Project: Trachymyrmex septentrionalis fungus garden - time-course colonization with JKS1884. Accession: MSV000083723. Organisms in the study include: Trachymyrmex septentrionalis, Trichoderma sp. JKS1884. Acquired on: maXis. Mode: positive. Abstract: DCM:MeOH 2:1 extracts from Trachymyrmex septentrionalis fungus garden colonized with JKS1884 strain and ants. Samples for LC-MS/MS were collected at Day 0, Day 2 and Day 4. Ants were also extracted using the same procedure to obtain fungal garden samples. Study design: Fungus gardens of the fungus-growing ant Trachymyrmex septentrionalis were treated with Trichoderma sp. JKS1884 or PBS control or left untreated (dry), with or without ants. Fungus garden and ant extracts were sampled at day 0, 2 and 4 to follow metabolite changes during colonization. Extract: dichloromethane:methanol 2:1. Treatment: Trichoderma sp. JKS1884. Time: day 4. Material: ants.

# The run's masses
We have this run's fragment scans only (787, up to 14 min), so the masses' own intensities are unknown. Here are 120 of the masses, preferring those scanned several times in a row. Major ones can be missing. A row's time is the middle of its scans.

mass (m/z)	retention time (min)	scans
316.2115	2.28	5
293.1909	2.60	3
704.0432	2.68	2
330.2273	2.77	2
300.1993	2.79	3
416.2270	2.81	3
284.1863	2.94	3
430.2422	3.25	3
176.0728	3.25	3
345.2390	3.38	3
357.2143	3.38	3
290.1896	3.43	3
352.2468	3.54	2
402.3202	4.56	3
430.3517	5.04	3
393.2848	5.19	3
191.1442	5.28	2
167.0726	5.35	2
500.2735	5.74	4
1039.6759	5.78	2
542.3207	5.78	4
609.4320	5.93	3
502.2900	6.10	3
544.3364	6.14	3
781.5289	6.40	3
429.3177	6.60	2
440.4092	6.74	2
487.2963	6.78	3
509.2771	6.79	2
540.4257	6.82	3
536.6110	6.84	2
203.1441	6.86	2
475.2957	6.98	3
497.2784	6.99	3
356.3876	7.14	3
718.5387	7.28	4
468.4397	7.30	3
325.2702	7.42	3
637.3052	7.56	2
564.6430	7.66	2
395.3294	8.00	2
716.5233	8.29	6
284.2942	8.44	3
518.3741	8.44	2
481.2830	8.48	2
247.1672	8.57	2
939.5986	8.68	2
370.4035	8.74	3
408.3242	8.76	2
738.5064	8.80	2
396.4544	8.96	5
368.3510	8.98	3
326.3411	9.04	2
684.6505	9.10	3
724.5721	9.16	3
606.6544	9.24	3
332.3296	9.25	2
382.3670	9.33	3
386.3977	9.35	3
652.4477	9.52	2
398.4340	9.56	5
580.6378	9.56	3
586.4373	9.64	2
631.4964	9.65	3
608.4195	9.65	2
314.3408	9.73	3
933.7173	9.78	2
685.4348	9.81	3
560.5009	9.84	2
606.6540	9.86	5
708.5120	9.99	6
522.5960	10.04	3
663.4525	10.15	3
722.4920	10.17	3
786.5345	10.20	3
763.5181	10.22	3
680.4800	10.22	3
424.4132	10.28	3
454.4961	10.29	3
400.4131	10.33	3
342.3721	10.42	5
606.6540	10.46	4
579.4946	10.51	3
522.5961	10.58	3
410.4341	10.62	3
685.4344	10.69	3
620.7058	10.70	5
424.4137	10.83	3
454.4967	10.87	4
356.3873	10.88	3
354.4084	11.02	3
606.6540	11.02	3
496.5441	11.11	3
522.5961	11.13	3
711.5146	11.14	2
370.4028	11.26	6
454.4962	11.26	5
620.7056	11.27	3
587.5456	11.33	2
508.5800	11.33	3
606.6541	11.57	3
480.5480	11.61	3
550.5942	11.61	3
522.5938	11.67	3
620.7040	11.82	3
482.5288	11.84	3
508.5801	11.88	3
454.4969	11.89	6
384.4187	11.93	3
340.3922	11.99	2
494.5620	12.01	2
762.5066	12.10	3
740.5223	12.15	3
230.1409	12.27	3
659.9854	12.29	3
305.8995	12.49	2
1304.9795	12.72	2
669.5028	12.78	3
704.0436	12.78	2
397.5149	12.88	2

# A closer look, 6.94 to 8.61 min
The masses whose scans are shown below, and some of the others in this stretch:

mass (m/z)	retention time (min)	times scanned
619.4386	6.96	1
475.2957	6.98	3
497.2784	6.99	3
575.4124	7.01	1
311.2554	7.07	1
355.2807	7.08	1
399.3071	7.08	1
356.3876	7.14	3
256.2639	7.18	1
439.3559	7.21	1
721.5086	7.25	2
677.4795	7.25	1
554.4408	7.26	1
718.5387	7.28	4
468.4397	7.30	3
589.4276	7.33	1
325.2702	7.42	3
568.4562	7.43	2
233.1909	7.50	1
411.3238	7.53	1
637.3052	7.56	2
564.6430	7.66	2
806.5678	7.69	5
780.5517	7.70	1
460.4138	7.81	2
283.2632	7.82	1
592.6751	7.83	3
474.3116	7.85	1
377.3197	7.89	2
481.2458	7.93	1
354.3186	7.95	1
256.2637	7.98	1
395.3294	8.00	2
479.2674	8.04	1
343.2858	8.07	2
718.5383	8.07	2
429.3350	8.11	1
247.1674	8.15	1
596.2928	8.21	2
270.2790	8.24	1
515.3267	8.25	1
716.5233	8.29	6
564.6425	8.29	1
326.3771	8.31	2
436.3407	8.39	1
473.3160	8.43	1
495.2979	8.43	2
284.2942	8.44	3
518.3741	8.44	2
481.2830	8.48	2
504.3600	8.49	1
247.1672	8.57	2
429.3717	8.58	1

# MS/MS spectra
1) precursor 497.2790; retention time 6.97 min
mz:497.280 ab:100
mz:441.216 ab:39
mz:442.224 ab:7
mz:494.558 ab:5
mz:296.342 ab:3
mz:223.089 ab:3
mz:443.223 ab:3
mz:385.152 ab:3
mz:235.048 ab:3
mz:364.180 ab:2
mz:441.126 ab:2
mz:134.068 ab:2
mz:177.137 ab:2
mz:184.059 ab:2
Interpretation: Tentative composition C24H41N4O5S+. This scan alone may not settle the call.
Candidates for C24H40N4O5S [M+H]+, with the chance of each: Cc1c(C)c(S(=O)(=O)NC(N)=NCCCC(N)C(=O)OC(C)(C)C)c(C)c2c1OC(C)(C)CC2: 0.24 | Cc1c(C)c(S(=O)(=O)NC(N)=NCCCCNC(=O)OC(C)(C)C)c(C)c2c1OC(C)(C)CC2: 0.15 | something else: 0.61
Annotated peaks: m/z 235.048 C9H7N4O4+ | m/z 441.216 C20H33N4O5S+ loss of C4H8 | m/z 497.280 precursor

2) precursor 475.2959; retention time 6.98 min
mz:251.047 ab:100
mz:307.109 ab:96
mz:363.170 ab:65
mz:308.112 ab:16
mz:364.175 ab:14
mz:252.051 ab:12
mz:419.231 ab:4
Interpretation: Tentative composition C28H44O4P+. This scan alone may not settle the call.

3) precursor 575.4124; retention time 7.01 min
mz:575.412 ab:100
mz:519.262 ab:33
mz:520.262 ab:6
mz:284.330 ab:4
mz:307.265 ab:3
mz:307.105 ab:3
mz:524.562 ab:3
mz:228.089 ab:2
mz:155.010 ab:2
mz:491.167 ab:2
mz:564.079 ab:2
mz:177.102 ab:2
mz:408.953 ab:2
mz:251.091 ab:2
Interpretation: Tentative composition C29H60NaO9+. Another ion of the same compound would help confirm this.

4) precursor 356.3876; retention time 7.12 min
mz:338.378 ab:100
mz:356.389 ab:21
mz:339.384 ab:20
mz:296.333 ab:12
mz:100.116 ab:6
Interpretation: Ion C23H50NO+, likely [M+H]+ of C23H49NO; structure open.
Annotated peaks: m/z 296.333 C20H42N+ loss of C3H8O | m/z 338.378 C23H48N+ loss of H2O | m/z 356.389 precursor

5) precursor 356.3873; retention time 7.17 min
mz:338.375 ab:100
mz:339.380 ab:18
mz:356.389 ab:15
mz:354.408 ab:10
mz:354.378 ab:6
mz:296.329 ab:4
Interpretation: Composition C23H50NO+; not identified further. This scan alone may not settle the call.

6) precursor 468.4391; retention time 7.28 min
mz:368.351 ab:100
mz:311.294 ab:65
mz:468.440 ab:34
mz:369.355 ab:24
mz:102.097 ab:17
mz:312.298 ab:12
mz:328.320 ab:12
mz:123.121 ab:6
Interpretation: Composition C29H58NO3+; not identified further. This scan alone may not settle the call.

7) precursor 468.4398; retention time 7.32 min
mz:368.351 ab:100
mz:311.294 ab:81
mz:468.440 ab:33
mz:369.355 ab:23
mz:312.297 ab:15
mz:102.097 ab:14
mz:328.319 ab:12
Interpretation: Composition C29H58NO3+; not identified further. This scan alone may not settle the call.

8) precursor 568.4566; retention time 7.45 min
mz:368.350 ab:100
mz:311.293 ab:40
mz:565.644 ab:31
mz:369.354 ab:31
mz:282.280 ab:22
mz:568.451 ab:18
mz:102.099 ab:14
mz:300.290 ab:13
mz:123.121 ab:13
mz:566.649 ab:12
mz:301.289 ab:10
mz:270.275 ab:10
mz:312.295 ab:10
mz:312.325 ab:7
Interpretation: Tentative composition C33H62NO6+. This scan alone may not settle the call.

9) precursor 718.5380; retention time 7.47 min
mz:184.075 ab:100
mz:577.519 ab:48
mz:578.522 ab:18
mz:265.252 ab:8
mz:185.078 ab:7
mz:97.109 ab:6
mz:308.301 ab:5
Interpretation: Composition C39H77NO8P+; not identified further. Likely class: Glycerophospholipids.
Annotated peaks: m/z 184.075 C5H15NO4P+ | m/z 265.252 C18H33O+ | m/z 577.519 C37H69O4+ loss of C2H8NO4P

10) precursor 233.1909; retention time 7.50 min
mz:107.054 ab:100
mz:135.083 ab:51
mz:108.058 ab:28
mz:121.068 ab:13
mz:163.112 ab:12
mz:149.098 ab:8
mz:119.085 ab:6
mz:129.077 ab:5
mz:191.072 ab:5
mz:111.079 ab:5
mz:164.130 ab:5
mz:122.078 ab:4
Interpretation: Tentative composition C16H25O+. The call may need more than this one scan. Some main peaks are unassigned, so the spectrum may be mixed.

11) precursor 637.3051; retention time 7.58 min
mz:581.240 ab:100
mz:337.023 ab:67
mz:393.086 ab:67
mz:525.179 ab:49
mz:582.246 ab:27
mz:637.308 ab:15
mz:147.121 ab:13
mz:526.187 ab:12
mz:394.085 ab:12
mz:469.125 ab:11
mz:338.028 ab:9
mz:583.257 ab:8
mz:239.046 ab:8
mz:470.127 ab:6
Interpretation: Tentative composition C33H51O8P2+. Another ion of the same compound would help confirm this.

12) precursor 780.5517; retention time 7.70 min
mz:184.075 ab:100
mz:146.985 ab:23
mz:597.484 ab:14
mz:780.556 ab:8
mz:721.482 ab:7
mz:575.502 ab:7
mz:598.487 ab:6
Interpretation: Tentative composition C42H80NNaO8P+. Likely class: Glycerophospholipids.
Annotated peaks: m/z 146.985 C4H4O4P+ | m/z 575.502 C35H68NaO4+ | m/z 721.482 C39H71NaO8P+ loss of C3H9N | m/z 780.556 precursor

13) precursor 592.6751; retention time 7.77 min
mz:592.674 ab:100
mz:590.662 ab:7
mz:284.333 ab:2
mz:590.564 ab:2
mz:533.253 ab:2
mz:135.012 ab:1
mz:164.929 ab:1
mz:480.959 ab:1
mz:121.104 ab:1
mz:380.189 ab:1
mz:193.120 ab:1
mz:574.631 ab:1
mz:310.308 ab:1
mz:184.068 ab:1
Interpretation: Tentative composition C41H86N+.

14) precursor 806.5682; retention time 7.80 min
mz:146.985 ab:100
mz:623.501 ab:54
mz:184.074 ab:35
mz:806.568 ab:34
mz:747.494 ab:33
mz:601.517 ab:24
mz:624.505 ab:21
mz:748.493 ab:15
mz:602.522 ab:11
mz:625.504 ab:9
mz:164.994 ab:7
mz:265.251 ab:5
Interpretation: Tentative composition C44H82NNaO8P+. Likely class: Glycerophospholipids.
Annotated peaks: m/z 146.985 C4H4O4P+ | m/z 164.994 C2H7NaO5P+ | m/z 265.251 C16H34NaO+ | m/z 747.494 C41H73NaO8P+ loss of C3H9N | m/z 748.493 C40H72NNaO8P+ loss of C4H10 | m/z 806.568 precursor

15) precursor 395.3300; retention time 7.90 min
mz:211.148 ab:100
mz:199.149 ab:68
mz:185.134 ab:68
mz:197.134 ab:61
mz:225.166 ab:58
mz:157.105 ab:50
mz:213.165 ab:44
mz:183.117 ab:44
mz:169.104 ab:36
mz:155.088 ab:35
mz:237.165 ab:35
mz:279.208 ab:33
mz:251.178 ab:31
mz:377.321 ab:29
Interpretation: Composition C28H43O+; not identified further.

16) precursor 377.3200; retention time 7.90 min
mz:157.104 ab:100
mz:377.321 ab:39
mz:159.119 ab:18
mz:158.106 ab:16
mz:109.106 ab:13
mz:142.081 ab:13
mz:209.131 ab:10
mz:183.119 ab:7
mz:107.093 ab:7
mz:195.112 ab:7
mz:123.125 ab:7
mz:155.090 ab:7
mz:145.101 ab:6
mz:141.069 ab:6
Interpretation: Composition C28H41+; not identified further. This scan alone may not settle the call. Some main peaks are unassigned, so the spectrum may be mixed.

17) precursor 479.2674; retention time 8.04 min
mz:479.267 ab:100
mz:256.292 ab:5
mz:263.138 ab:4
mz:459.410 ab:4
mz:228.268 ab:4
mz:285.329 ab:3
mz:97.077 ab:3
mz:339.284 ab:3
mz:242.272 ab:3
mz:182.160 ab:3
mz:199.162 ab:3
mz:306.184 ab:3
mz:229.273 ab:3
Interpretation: Tentative composition C28H41NaO3P+. Another ion of the same compound would help confirm this.

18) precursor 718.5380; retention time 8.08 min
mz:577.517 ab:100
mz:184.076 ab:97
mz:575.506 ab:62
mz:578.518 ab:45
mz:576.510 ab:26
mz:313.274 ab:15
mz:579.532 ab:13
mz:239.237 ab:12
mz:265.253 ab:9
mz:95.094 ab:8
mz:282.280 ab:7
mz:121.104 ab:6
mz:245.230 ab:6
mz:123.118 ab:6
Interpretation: Composition C39H77NO8P+; not identified further. Likely class: Glycerophospholipids.
Annotated peaks: m/z 123.118 C9H15+ | m/z 184.076 C12H10NO+ | m/z 239.237 C16H31O+ | m/z 265.253 C18H33O+ | m/z 282.280 C18H36NO+ | m/z 313.274 C19H37O3+ | m/z 575.506 C37H67O4+

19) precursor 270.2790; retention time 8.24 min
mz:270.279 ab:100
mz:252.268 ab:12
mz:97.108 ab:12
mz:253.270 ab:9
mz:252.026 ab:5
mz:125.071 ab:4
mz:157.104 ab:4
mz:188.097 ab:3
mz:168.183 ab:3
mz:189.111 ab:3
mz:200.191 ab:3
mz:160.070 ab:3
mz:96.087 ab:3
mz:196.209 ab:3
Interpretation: Tentative composition C17H36NO+.

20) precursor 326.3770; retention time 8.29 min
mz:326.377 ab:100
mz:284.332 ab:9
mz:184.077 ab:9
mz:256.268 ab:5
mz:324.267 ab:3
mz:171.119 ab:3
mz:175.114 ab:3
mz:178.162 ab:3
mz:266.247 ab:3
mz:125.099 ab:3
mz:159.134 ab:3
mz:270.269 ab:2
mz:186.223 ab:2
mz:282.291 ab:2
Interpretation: Mass differences fit C3H6 to 284.332. Formula: undetermined. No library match.

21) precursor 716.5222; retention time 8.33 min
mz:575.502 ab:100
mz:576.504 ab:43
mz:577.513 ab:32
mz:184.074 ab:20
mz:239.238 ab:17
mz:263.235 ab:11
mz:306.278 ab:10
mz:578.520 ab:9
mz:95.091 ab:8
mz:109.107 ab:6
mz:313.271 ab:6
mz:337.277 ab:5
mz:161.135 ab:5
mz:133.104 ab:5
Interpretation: Composition C39H75NO8P+; not identified further. Likely class: Glycerophospholipids.
Annotated peaks: m/z 184.074 C5H15NO4P+ | m/z 239.238 C16H31O+ | m/z 337.277 C21H37O3+ | m/z 578.520 C36H68NO4+ loss of C3H7O4P

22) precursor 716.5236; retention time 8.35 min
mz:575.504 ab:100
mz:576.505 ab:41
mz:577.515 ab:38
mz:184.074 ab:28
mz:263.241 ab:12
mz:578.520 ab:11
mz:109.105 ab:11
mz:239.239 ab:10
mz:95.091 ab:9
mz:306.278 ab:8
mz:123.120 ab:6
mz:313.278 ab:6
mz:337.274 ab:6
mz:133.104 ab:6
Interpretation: Composition C39H75NO8P+; not identified further. This scan alone may not settle the call.
Annotated peaks: m/z 184.074 C5H15NO4P+ | m/z 239.239 C16H31O+ | m/z 337.274 C21H37O3+ | m/z 575.504 C37H67O4+ loss of C2H8NO4P

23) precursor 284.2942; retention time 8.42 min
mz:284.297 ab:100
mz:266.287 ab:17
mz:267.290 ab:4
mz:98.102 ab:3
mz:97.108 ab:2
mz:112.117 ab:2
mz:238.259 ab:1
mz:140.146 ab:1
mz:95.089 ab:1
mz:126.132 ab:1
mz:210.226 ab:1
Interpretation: Ion C18H38NO+, likely [M+H]+ of C18H37NO; structure open. This scan alone may not settle the call.
Annotated peaks: m/z 266.287 C18H36N+ loss of H2O | m/z 284.297 precursor

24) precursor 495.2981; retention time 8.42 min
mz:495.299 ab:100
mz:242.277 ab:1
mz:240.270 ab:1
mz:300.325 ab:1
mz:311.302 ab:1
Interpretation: Composition C29H45NaO3P+; not identified further. Another ion of the same compound would help confirm this.

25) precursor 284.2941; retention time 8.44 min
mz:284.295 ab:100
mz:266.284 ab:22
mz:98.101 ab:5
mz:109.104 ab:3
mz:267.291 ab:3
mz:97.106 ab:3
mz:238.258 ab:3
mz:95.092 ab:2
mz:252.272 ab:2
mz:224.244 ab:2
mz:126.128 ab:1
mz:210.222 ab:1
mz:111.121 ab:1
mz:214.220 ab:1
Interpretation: Composition C18H38NO+; not identified further. This scan alone may not settle the call.

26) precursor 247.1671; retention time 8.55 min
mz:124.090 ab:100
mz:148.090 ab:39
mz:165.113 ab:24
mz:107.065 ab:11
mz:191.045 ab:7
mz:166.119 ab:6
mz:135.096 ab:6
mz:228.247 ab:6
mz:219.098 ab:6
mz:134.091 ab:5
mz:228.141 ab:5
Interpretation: Composition C12H19N6+; not identified further. This scan alone may not settle the call. Some main peaks are unassigned, so the spectrum may be mixed.

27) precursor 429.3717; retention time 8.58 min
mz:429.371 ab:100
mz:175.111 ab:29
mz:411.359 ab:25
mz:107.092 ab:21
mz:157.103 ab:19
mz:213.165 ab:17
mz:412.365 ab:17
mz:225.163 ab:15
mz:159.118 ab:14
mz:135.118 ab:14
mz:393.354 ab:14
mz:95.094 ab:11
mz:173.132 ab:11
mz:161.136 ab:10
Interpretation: Mass differences fit 2 H2O to 393.354. By mass alone: 159.118 C12H15+, 135.118 C10H15+. Formula: undetermined. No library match.

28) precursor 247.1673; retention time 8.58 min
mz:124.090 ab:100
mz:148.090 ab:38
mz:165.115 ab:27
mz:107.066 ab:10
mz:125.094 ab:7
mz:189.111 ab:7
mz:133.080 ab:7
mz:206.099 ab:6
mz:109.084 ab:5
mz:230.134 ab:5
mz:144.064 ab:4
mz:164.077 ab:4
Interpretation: Composition C12H19N6+; not identified further. This scan alone may not settle the call. Some main peaks are unassigned, so the spectrum may be mixed.

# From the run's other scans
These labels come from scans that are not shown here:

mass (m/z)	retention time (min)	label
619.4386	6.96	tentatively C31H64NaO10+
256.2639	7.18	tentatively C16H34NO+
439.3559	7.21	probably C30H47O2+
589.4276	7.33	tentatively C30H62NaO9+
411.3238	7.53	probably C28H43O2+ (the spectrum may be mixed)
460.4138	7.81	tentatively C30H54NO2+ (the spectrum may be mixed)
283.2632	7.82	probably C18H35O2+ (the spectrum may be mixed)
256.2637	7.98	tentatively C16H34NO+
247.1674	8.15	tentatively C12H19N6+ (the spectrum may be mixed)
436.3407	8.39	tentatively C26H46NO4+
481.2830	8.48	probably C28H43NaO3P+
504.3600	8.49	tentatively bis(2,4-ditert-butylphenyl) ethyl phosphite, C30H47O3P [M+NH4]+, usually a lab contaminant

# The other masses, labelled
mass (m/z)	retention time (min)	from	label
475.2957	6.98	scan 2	tentatively C28H44O4P+
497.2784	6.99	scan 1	tentatively C24H41N4O5S+
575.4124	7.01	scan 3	tentatively C29H60NaO9+
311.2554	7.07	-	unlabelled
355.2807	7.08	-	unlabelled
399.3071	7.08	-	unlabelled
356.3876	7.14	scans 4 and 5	probably C23H49NO [M+H]+
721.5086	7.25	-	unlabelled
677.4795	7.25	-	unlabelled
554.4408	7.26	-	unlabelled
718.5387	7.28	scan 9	C39H77NO8P+
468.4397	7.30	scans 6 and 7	probably C29H58NO3+
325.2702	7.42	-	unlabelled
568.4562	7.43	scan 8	tentatively C33H62NO6+
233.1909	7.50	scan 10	tentatively C16H25O+ (the spectrum may be mixed)
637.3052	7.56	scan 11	tentatively C33H51O8P2+
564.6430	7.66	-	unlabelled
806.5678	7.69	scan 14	tentatively C44H82NNaO8P+
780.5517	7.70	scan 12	tentatively C42H80NNaO8P+
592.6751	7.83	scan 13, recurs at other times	tentatively C41H86N+ (perhaps background, or a peak's tail)
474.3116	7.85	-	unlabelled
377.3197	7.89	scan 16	probably C28H41+ (the spectrum may be mixed)
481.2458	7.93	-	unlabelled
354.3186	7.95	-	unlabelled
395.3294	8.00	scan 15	probably C28H43O+
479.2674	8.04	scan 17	tentatively C28H41NaO3P+
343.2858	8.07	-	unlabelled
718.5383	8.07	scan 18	C39H77NO8P+
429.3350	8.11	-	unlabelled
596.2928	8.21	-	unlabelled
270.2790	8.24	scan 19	tentatively C17H36NO+
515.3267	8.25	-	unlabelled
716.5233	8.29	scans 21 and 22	C39H75NO8P+
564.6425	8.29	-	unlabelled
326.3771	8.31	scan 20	unlabelled
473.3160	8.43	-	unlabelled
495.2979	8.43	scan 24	probably C29H45NaO3P+
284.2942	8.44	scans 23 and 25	probably C18H37NO [M+H]+
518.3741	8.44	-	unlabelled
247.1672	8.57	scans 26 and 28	probably C12H19N6+ (the spectrum may be mixed)
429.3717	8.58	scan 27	unlabelled